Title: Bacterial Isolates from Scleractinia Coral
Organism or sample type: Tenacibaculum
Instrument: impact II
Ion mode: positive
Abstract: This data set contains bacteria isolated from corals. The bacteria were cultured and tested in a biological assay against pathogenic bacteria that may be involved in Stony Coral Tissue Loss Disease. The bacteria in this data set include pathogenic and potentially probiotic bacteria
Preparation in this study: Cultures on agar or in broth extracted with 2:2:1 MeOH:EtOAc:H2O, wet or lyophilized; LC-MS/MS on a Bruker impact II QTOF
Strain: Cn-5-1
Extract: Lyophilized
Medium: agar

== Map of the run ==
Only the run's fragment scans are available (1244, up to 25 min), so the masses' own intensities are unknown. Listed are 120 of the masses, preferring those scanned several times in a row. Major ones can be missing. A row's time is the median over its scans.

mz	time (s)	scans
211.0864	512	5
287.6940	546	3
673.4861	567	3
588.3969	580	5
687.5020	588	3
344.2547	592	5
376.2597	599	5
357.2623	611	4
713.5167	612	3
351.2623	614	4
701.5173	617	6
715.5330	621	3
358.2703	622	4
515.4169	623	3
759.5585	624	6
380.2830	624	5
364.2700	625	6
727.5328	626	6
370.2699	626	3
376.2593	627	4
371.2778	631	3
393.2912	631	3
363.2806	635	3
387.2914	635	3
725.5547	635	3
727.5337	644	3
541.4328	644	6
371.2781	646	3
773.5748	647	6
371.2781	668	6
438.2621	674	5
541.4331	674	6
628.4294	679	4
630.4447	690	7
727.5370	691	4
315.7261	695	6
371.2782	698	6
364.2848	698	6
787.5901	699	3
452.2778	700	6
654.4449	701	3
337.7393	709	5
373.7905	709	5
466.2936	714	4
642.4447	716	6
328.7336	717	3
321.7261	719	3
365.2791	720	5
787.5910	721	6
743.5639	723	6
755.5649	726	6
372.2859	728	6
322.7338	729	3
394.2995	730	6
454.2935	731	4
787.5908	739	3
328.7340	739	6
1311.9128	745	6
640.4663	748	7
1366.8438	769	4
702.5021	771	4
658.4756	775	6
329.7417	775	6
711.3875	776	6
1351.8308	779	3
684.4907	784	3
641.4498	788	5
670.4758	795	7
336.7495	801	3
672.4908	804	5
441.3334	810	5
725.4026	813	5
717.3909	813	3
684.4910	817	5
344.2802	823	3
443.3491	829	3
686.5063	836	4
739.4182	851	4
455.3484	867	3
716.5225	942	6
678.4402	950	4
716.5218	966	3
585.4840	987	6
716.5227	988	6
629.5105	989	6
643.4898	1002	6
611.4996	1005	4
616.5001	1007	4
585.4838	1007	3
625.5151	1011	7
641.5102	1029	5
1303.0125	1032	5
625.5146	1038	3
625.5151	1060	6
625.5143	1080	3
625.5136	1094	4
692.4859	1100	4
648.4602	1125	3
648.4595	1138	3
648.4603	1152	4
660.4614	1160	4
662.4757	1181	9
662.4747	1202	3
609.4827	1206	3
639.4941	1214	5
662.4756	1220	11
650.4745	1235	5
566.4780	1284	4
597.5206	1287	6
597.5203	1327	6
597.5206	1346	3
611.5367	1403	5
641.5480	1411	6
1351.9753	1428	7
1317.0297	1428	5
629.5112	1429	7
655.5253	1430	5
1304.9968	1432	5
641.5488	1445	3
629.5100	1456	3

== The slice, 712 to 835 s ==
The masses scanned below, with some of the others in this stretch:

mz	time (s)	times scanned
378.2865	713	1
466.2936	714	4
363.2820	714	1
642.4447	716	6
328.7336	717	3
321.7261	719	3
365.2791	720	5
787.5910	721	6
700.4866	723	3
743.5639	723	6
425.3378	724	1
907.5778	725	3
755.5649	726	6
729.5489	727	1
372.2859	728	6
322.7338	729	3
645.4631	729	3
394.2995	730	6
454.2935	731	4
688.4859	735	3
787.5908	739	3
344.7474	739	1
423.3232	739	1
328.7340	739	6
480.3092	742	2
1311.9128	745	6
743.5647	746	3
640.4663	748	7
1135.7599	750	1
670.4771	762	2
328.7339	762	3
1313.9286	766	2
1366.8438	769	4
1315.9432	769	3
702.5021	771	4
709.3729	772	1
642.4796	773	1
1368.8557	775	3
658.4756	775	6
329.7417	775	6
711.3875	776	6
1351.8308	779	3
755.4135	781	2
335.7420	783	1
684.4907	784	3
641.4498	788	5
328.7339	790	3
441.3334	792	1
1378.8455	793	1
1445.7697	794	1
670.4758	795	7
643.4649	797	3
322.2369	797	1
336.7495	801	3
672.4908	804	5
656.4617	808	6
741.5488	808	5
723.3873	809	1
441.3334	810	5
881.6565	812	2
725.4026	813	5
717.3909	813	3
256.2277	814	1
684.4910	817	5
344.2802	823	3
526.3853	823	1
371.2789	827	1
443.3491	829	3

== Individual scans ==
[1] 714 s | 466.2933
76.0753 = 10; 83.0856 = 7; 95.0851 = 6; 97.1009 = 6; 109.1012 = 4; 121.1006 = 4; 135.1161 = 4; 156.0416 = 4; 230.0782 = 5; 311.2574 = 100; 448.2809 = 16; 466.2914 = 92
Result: Level 3: related to LPE 16:1, with +CH2 (+14.0157 Da). Ion C22H45NO7P+, neutral C22H44NO7P. Treat the relationship as a lead only.
Peak formulas, by exact mass: 466.2914: C22H45NO7P+ precursor; 311.2574: C19H35O3+; 230.0782: C6H17NO6P+; 156.0416: C3H11NO4P+; 135.1161: C10H15+; 121.1006: C9H13+; 109.1012: C8H13+; 97.1009: C7H13+; 95.0851: C7H11+; 83.0856: C6H11+

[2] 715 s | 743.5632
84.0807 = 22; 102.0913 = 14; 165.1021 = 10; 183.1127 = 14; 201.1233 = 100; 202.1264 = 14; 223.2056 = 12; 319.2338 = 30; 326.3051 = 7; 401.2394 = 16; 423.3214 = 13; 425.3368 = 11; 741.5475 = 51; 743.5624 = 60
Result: Ion C38H75N6O8+, likely [M+H]+ of C38H74N6O8; structure open. (p = 0.96). Class: Fatty Acyls.
Peak formulas, by exact mass: 743.5624: C38H75N6O8+ precursor; 425.3368: C24H45N2O4+; 423.3214: C24H43N2O4+; 401.2394: C18H33N4O6+; 326.3051: C20H40NO2+; 319.2338: C14H31N4O4+; 223.2056: C15H27O+; 183.1127: C9H15N2O2+; 102.0913: C5H12NO+; 84.0807: C5H10N+

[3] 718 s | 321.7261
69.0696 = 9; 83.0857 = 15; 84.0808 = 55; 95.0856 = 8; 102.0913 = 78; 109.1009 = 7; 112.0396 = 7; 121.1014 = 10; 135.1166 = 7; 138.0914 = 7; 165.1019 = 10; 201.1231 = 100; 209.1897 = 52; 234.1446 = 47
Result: Small ions: 121.1014 C9H13+, 112.0396 C5H6NO2+, 109.1009 C8H13+, 95.0856 C7H11+, 84.0808 C5H10N+, 83.0857 C6H11+, 69.0696 C5H9+. Commonly read as 84.0808 (lysine or pipecolate immonium), though other structures fit.

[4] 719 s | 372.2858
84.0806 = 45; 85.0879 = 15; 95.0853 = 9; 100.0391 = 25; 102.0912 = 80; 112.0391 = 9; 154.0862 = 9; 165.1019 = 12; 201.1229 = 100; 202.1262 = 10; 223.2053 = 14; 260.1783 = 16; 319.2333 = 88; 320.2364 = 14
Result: Ion formula probably C19H38N3O4+. (p = 0.56).
Peak formulas, by exact mass: 260.1783: C17H24O2+•; 223.2053: C15H27O+; 154.0862: C8H12NO2+; 112.0391: C5H6NO2+; 102.0912: C5H12NO+; 100.0391: C4H6NO2+; 95.0853: C7H11+; 84.0806: C5H10N+

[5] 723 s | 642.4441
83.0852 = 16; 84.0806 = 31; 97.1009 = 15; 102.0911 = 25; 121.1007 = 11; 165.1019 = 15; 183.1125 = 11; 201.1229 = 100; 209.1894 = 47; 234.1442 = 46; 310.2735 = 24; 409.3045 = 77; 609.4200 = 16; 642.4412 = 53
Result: Ion C32H60N5O8+, likely [M+H]+ of C32H59N5O8; structure open. (p = 0.92).
Possible structures for C32H59N5O8 [M+H]+ (probability): CC(C)CCCCCCCCC=CC(=O)N(O)CCCCCNC(=O)CCC(=O)N(O)CCCCCNC(=O)CCC(=O)NO (in silico): 8%; CCCCCCCCCCCC=CC(=O)N(O)CCCCCNC(=O)CCC(=O)N(O)CCCCCNC(=O)CCC(=O)NO (in silico): 5%; something else: 87%
Peak formulas, by exact mass: 642.4412: C32H60N5O8+ precursor; 409.3045: C23H41N2O4+; 310.2735: C19H36NO2+; 234.1442: C9H20N3O4+; 209.1894: C14H25O+; 183.1125: C9H15N2O2+; 121.1007: C9H13+; 102.0911: C5H12NO+; 97.1009: C7H13+; 84.0806: C5H10N+; 83.0852: C6H11+

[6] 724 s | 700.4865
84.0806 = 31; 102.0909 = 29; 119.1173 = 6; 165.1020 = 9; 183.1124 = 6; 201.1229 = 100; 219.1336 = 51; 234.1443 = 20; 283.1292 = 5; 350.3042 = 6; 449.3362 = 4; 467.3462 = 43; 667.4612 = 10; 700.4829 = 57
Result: Ion C35H66N5O9+, likely [M+H]+ of C35H65N5O9; structure open. (p = 0.97). Class: Fatty Acyls.
Peak formulas, by exact mass: 700.4829: C35H66N5O9+ precursor; 350.3042: C22H40NO2+; 283.1292: C13H19N2O5+; 234.1443: C9H20N3O4+; 219.1336: C9H19N2O4+; 183.1124: C9H15N2O2+; 119.1173: C5H15N2O+; 102.0909: C5H12NO+; 84.0806: C5H10N+

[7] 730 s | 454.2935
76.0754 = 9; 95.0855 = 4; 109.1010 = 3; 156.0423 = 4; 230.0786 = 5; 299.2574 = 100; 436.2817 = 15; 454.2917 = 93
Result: Ion C21H45NO7P+, likely [M+H]+ of C21H44NO7P; structure open. (p = 0.99). Class: Glycerophospholipids.
Possible structures for C21H44NO7P [M+H]+ (probability): CCC(C)CCCCCCCCCCC(=O)OCC(O)COP(=O)(O)OCCNC: 33%; CCCCCCCCCCCCCCC(=O)OCC(O)COP(=O)(O)OCCNC (in silico): 13%; something else: 54%
Peak formulas, by exact mass: 454.2917: C21H45NO7P+ precursor; 436.2817: C21H43NO6P+ loss of H2O; 299.2574: C18H35O3+; 230.0786: C6H17NO6P+; 156.0423: C3H11NO4P+; 76.0754: C3H10NO+

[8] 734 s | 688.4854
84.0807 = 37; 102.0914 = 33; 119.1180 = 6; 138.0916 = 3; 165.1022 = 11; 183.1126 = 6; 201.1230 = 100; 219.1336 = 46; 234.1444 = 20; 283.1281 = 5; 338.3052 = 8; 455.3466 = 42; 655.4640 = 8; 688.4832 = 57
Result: Ion C34H66N5O9+, likely [M+H]+ of C34H65N5O9; structure open. (p = 0.95). Class: Fatty Acyls.
Possible structures for C34H65N5O9 [M+H]+ (probability): O=C(CCC(=O)NCCCCCN(O)C(=O)CCC(=O)NCCCCCN(O)C(=O)CCCCCCCCCCCCCCCO)NO (in silico): 11%; something else: 89%
Peak formulas, by exact mass: 688.4832: C34H66N5O9+ precursor; 338.3052: C21H40NO2+; 283.1281: C13H19N2O5+; 234.1444: C9H20N3O4+; 219.1336: C9H19N2O4+; 183.1126: C9H15N2O2+; 119.1180: C5H15N2O+; 102.0914: C5H12NO+; 84.0807: C5H10N+

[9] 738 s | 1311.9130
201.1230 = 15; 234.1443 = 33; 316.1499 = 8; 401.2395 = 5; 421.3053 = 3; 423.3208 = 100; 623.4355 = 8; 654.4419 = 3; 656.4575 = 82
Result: The ion is C66H123N10O16+. (p = 0.93). Class: Fatty Acyls.
Peak formulas, by exact mass: 234.1443: C9H20N3O4+

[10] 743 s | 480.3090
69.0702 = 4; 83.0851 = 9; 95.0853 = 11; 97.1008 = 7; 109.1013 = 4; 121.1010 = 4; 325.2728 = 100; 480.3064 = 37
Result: The ion is C23H47NO7P+. (p = 1.00). Class: Glycerophospholipids.
Peak formulas, by exact mass: 480.3064: C23H47NO7P+ precursor; 325.2728: C20H37O3+; 121.1010: C9H13+; 109.1013: C8H13+; 97.1008: C7H13+; 95.0853: C7H11+; 83.0851: C6H11+

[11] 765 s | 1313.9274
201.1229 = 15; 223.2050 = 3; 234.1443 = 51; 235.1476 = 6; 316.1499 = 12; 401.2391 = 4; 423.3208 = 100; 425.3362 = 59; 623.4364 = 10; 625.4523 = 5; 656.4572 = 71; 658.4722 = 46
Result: Ion formula probably C66H123N10O16+. What was isolated is the M+2 isotope of that ion. (p = 0.57)

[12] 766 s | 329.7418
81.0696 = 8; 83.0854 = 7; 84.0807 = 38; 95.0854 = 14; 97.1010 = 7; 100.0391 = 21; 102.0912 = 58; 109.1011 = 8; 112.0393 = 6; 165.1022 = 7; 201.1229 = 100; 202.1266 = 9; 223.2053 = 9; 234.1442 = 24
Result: Small ions: 112.0393 C5H6NO2+, 109.1011 C8H13+, 100.0391 C4H6NO2+, 97.1010 C7H13+, 95.0854 C7H11+, 84.0807 C5H10N+, 83.0854 C6H11+, 81.0696 C6H9+. Commonly read as 84.0807 (lysine or pipecolate immonium), though other structures fit.

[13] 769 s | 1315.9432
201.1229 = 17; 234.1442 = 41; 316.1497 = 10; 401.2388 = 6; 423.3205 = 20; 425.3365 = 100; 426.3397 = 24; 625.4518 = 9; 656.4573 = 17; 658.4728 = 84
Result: The ion is C66H127N10O16+. (p = 0.95). Class: Fatty Acyls.
Peak formulas, by exact mass: 234.1442: C9H20N3O4+

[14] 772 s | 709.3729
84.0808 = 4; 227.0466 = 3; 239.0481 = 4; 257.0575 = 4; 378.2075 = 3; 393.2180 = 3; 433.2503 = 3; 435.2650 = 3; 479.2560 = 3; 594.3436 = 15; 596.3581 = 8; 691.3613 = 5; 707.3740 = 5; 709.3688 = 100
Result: Mass differences fit H2O to 691.3613. Small ions: 84.0808 C5H10N+. Commonly read as 84.0808 (lysine or pipecolate immonium), though other structures fit.

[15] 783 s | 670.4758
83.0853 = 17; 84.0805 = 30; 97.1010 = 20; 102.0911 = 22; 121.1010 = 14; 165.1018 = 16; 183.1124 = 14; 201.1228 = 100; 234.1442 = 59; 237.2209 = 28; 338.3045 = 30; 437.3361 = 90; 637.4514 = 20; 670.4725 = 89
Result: Ion C34H64N5O8+, likely [M+H]+ of C34H63N5O8; structure open. (p = 0.94). Class: Fatty Acyls.
Possible structures for C34H63N5O8 [M+H]+ (probability): CCCCCCCCCCCCCC=CC(=O)N(O)CCCCCNC(=O)CCC(=O)N(O)CCCCCNC(=O)CCC(=O)NO (in silico): 16%; CC(C)CCCCCCCCCCC=CC(=O)N(O)CCCCCNC(=O)CCC(=O)N(O)CCCCCNC(=O)CCC(=O)NO (in silico): 3%; something else: 81%
Peak formulas, by exact mass: 670.4725: C34H64N5O8+ precursor; 437.3361: C25H45N2O4+; 338.3045: C21H40NO2+; 237.2209: C16H29O+; 234.1442: C9H20N3O4+; 183.1124: C9H15N2O2+; 121.1010: C9H13+; 102.0911: C5H12NO+; 97.1010: C7H13+; 84.0805: C5H10N+; 83.0853: C6H11+

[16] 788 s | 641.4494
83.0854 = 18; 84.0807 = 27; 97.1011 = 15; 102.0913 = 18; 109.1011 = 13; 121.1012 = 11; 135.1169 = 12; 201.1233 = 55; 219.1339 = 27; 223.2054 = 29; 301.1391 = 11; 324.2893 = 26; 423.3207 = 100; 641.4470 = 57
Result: Ion C33H61N4O8+, likely [M+H]+ of C33H60N4O8; structure open. (p = 0.71).
Possible structures for C33H60N4O8 [M+H]+ (probability): CC(C)CCCCCCCCCC=CC(=O)N(O)CCCCCNC(=O)CCC(=O)N(O)CCCCCNC(=O)CCC(=O)O (in silico): 12%; something else: 88%
Peak formulas, by exact mass: 641.4470: C33H61N4O8+ precursor; 423.3207: C24H43N2O4+; 324.2893: C20H38NO2+; 301.1391: C13H21N2O6+; 223.2054: C15H27O+; 219.1339: C9H19N2O4+; 135.1169: C10H15+; 121.1012: C9H13+; 109.1011: C8H13+; 102.0913: C5H12NO+; 97.1011: C7H13+; 84.0807: C5H10N+; 83.0854: C6H11+

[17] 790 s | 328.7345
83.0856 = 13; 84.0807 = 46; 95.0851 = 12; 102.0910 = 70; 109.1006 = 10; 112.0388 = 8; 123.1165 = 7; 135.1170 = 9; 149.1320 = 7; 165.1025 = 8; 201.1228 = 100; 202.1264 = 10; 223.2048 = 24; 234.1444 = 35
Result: Small ions: 123.1165 C9H15+, 112.0388 C5H6NO2+, 109.1006 C8H13+, 95.0851 C7H11+, 84.0807 C5H10N+, 83.0856 C6H11+. Commonly read as 84.0807 (lysine or pipecolate immonium), though other structures fit.

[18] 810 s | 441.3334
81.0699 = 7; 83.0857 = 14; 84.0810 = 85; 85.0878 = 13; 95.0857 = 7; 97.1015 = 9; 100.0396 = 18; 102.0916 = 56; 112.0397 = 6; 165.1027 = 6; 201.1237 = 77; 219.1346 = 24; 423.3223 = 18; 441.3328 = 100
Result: Ion formula probably C24H45N2O5+. This spectrum alone may not be enough to confirm it. (p = 0.65).
Peak formulas, by exact mass: 441.3328: C24H45N2O5+ precursor; 423.3223: C24H43N2O4+ loss of H2O; 219.1346: C9H19N2O4+; 112.0397: C5H6NO2+; 102.0916: C5H12NO+; 100.0396: C4H6NO2+; 97.1015: C7H13+; 95.0857: C7H11+; 84.0810: C5H10N+; 83.0857: C6H11+; 81.0699: C6H9+

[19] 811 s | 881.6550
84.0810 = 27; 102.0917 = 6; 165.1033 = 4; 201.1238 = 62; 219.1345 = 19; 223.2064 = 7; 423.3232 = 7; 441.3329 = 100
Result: The ion at 441.3329 would be the monomer if this is a proton-bound dimer. Small ions: 102.0917 C5H12NO+, 84.0810 C5H10N+. Commonly read as 84.0810 (lysine or pipecolate immonium), though other structures fit.

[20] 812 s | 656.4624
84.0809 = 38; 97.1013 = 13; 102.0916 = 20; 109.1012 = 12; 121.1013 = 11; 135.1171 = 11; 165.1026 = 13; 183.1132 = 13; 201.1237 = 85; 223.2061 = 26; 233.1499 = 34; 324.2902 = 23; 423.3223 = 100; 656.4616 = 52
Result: Ion C33H62N5O8+, likely [M+H]+ of C33H61N5O8; structure open. (p = 0.76).
Possible structures for C33H61N5O8 [M+H]+ (probability): CC(C)CCCCCCCCCC=CC(=O)N(O)CCCCCNC(=O)CCC(=O)N(O)CCCCCNC(=O)CCC(=O)NO: 44%; something else: 56%
Peak formulas, by exact mass: 656.4616: C33H62N5O8+ precursor; 423.3223: C24H43N2O4+; 324.2902: C20H38NO2+; 233.1499: C10H21N2O4+; 223.2061: C15H27O+; 183.1132: C9H15N2O2+; 135.1171: C10H15+; 121.1013: C9H13+; 109.1012: C8H13+; 102.0916: C5H12NO+; 97.1013: C7H13+; 84.0809: C5H10N+

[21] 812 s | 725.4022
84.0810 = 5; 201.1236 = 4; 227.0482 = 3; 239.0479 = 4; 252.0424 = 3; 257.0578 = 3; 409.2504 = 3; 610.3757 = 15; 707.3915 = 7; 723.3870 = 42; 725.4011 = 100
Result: Mass differences fit H2O to 707.3915. Small ions: 84.0810 C5H10N+.

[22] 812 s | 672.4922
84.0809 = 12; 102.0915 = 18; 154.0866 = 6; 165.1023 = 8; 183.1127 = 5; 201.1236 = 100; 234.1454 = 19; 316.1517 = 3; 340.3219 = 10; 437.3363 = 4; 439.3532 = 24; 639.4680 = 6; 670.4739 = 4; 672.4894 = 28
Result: Ion formula probably C34H66N5O8+. (p = 0.83).
Peak formulas, by exact mass: 672.4894: C34H66N5O8+ precursor; 439.3532: C25H47N2O4+; 340.3219: C21H42NO2+; 234.1454: C9H20N3O4+; 183.1127: C9H15N2O2+; 154.0866: C8H12NO2+; 102.0915: C5H12NO+; 84.0809: C5H10N+

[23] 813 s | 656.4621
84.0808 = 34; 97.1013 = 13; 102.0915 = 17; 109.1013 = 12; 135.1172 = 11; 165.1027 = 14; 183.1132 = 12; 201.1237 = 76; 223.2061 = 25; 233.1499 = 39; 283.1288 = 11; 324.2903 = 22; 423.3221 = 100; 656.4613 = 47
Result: Ion C33H62N5O8+, likely [M+H]+ of C33H61N5O8; structure open. (p = 0.76).
Possible structures for C33H61N5O8 [M+H]+ (probability): CC(C)CCCCCCCCCC=CC(=O)N(O)CCCCCNC(=O)CCC(=O)N(O)CCCCCNC(=O)CCC(=O)NO: 44%; something else: 56%
Peak formulas, by exact mass: 656.4613: C33H62N5O8+ precursor; 423.3221: C24H43N2O4+; 324.2903: C20H38NO2+; 283.1288: C13H19N2O5+; 233.1499: C10H21N2O4+; 223.2061: C15H27O+; 183.1132: C9H15N2O2+; 135.1172: C10H15+; 109.1013: C8H13+; 102.0915: C5H12NO+; 97.1013: C7H13+; 84.0808: C5H10N+

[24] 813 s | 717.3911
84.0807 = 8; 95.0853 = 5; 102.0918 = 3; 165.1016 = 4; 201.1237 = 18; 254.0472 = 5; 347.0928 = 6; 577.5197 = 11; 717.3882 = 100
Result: Small ions: 102.0918 C5H12NO+, 95.0853 C7H11+, 84.0807 C5H10N+. Commonly read as 84.0807 (lysine or pipecolate immonium), though other structures fit.

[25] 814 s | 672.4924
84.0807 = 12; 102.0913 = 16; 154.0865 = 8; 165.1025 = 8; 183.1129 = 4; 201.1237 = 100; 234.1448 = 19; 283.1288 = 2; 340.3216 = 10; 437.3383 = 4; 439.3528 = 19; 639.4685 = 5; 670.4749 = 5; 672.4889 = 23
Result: Ion formula probably C34H66N5O8+. (p = 0.83).
Peak formulas, by exact mass: 672.4889: C34H66N5O8+ precursor; 439.3528: C25H47N2O4+; 437.3383: C25H45N2O4+; 340.3216: C21H42NO2+; 234.1448: C9H20N3O4+; 183.1129: C9H15N2O2+; 154.0865: C8H12NO2+; 102.0913: C5H12NO+; 84.0807: C5H10N+

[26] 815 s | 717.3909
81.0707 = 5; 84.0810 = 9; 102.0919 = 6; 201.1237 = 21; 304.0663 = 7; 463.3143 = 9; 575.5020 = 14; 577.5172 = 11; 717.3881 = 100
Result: Small ions: 102.0919 C5H12NO+, 84.0810 C5H10N+, 81.0707 C6H9+. Commonly read as 84.0810 (lysine or pipecolate immonium), though other structures fit.

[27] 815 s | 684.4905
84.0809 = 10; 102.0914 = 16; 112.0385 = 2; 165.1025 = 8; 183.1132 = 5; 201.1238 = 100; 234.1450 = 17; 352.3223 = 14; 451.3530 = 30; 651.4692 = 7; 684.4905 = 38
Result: Ion C35H66N5O8+, likely [M+H]+ of C35H65N5O8; structure open. (p = 0.73).
Peak formulas, by exact mass: 684.4905: C35H66N5O8+ precursor; 451.3530: C26H47N2O4+; 352.3223: C22H42NO2+; 234.1450: C9H20N3O4+; 183.1132: C9H15N2O2+; 102.0914: C5H12NO+; 84.0809: C5H10N+

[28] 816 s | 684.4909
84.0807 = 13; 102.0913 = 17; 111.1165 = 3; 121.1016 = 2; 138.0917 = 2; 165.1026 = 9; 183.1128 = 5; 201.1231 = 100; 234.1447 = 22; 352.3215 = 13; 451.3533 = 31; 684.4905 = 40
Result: Ion C35H66N5O8+, likely [M+H]+ of C35H65N5O8; structure open. (p = 0.73).
Peak formulas, by exact mass: 684.4905: C35H66N5O8+ precursor; 451.3533: C26H47N2O4+; 352.3215: C22H42NO2+; 234.1447: C9H20N3O4+; 183.1128: C9H15N2O2+; 102.0913: C5H12NO+; 84.0807: C5H10N+

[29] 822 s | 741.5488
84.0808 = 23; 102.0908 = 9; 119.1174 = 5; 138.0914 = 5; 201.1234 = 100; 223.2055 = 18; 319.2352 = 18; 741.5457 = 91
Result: Small ions: 119.1174 C5H15N2O+, 84.0808 C5H10N+. Commonly read as 84.0808 (lysine or pipecolate immonium), though other structures fit.

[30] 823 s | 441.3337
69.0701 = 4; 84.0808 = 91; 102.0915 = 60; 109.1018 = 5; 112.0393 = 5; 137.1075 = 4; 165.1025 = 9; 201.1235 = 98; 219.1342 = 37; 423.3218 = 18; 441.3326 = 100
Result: Mass differences fit H2O to 423.3218. Candidate ion formulas, none certain: C24H45N2O5+ 0.64. If right, neutral C24H44N2O5, [M+H]+. If C24H45N2O5+: fragment formulas: 423.3218 C24H43N2O4+, 219.1342 C9H19N2O4+, 112.0393 C5H6NO2+, 109.1018 C8H13+, 102.0915 C5H12NO+, 84.0808 C5H10N+, 69.0701 C5H9+.

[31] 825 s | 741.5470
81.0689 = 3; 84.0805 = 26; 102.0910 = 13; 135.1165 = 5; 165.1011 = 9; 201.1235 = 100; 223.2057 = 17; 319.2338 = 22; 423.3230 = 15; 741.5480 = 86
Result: Small ions: 135.1165 C10H15+, 84.0805 C5H10N+. Commonly read as 84.0805 (lysine or pipecolate immonium), though other structures fit.

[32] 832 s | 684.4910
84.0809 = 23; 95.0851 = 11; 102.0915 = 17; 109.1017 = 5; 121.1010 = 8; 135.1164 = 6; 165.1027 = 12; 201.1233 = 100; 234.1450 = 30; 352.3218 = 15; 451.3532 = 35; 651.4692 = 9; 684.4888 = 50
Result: Ion C35H66N5O8+, likely [M+H]+ of C35H65N5O8; structure open. (p = 0.73).
Peak formulas, by exact mass: 684.4888: C35H66N5O8+ precursor; 451.3532: C26H47N2O4+; 352.3218: C22H42NO2+; 234.1450: C9H20N3O4+; 135.1164: C10H15+; 121.1010: C9H13+; 109.1017: C8H13+; 102.0915: C5H12NO+; 95.0851: C7H11+; 84.0809: C5H10N+

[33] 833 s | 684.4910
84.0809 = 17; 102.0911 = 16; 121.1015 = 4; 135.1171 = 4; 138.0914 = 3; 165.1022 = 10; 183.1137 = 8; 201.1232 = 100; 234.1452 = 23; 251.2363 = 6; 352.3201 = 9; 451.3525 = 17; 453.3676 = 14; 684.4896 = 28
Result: Ion C35H66N5O8+, likely [M+H]+ of C35H65N5O8; structure open. (p = 0.72).
Peak formulas, by exact mass: 684.4896: C35H66N5O8+ precursor; 453.3676: C26H49N2O4+; 451.3525: C26H47N2O4+; 352.3201: C22H42NO2+; 251.2363: C17H31O+; 234.1452: C9H20N3O4+; 183.1137: C9H15N2O2+; 102.0911: C5H12NO+; 84.0809: C5H10N+

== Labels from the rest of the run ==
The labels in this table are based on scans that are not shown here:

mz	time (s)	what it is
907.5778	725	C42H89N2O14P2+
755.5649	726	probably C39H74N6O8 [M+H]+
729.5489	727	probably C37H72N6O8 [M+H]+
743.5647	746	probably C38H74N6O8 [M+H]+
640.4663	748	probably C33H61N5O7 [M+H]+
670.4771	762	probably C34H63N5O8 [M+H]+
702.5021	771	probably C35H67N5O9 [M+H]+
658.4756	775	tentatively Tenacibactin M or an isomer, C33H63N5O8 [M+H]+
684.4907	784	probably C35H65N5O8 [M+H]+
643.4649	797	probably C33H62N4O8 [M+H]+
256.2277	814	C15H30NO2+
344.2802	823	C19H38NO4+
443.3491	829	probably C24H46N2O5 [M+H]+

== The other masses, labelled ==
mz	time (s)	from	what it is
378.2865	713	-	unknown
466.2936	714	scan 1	C22H45NO7P+
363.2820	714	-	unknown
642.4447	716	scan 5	probably C32H59N5O8 [M+H]+
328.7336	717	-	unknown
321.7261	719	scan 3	unknown
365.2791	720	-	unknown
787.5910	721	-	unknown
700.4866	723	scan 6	probably C35H65N5O9 [M+H]+
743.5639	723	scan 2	probably C38H74N6O8 [M+H]+
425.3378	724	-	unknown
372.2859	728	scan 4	tentatively C19H38N3O4+
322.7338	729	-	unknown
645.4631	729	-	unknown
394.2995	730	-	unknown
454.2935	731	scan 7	probably C21H44NO7P [M+H]+
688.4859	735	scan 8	probably C34H65N5O9 [M+H]+
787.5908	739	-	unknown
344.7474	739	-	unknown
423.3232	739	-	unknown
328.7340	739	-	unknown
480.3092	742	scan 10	C23H47NO7P+
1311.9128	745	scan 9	C66H123N10O16+
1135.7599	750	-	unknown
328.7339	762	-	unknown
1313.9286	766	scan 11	perhaps an isotope peak of C66H123N10O16+
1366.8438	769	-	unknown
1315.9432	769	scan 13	C66H127N10O16+
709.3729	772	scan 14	unknown
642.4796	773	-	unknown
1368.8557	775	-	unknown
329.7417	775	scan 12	unknown
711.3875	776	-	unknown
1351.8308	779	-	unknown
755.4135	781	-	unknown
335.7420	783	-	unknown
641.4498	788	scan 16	probably C33H60N4O8 [M+H]+
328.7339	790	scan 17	unknown
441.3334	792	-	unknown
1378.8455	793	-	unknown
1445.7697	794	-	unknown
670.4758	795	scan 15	probably C34H63N5O8 [M+H]+
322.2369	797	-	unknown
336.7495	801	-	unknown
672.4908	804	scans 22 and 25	tentatively C34H66N5O8+
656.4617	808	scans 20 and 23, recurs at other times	probably C33H61N5O8 [M+H]+ (perhaps background, or a peak's tail)
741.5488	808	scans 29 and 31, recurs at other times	unknown (perhaps background, or a peak's tail)
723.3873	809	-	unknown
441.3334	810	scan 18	tentatively C24H45N2O5+
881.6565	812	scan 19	unknown
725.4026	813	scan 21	unknown
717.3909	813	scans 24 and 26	unknown
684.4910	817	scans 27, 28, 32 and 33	probably C35H65N5O8 [M+H]+
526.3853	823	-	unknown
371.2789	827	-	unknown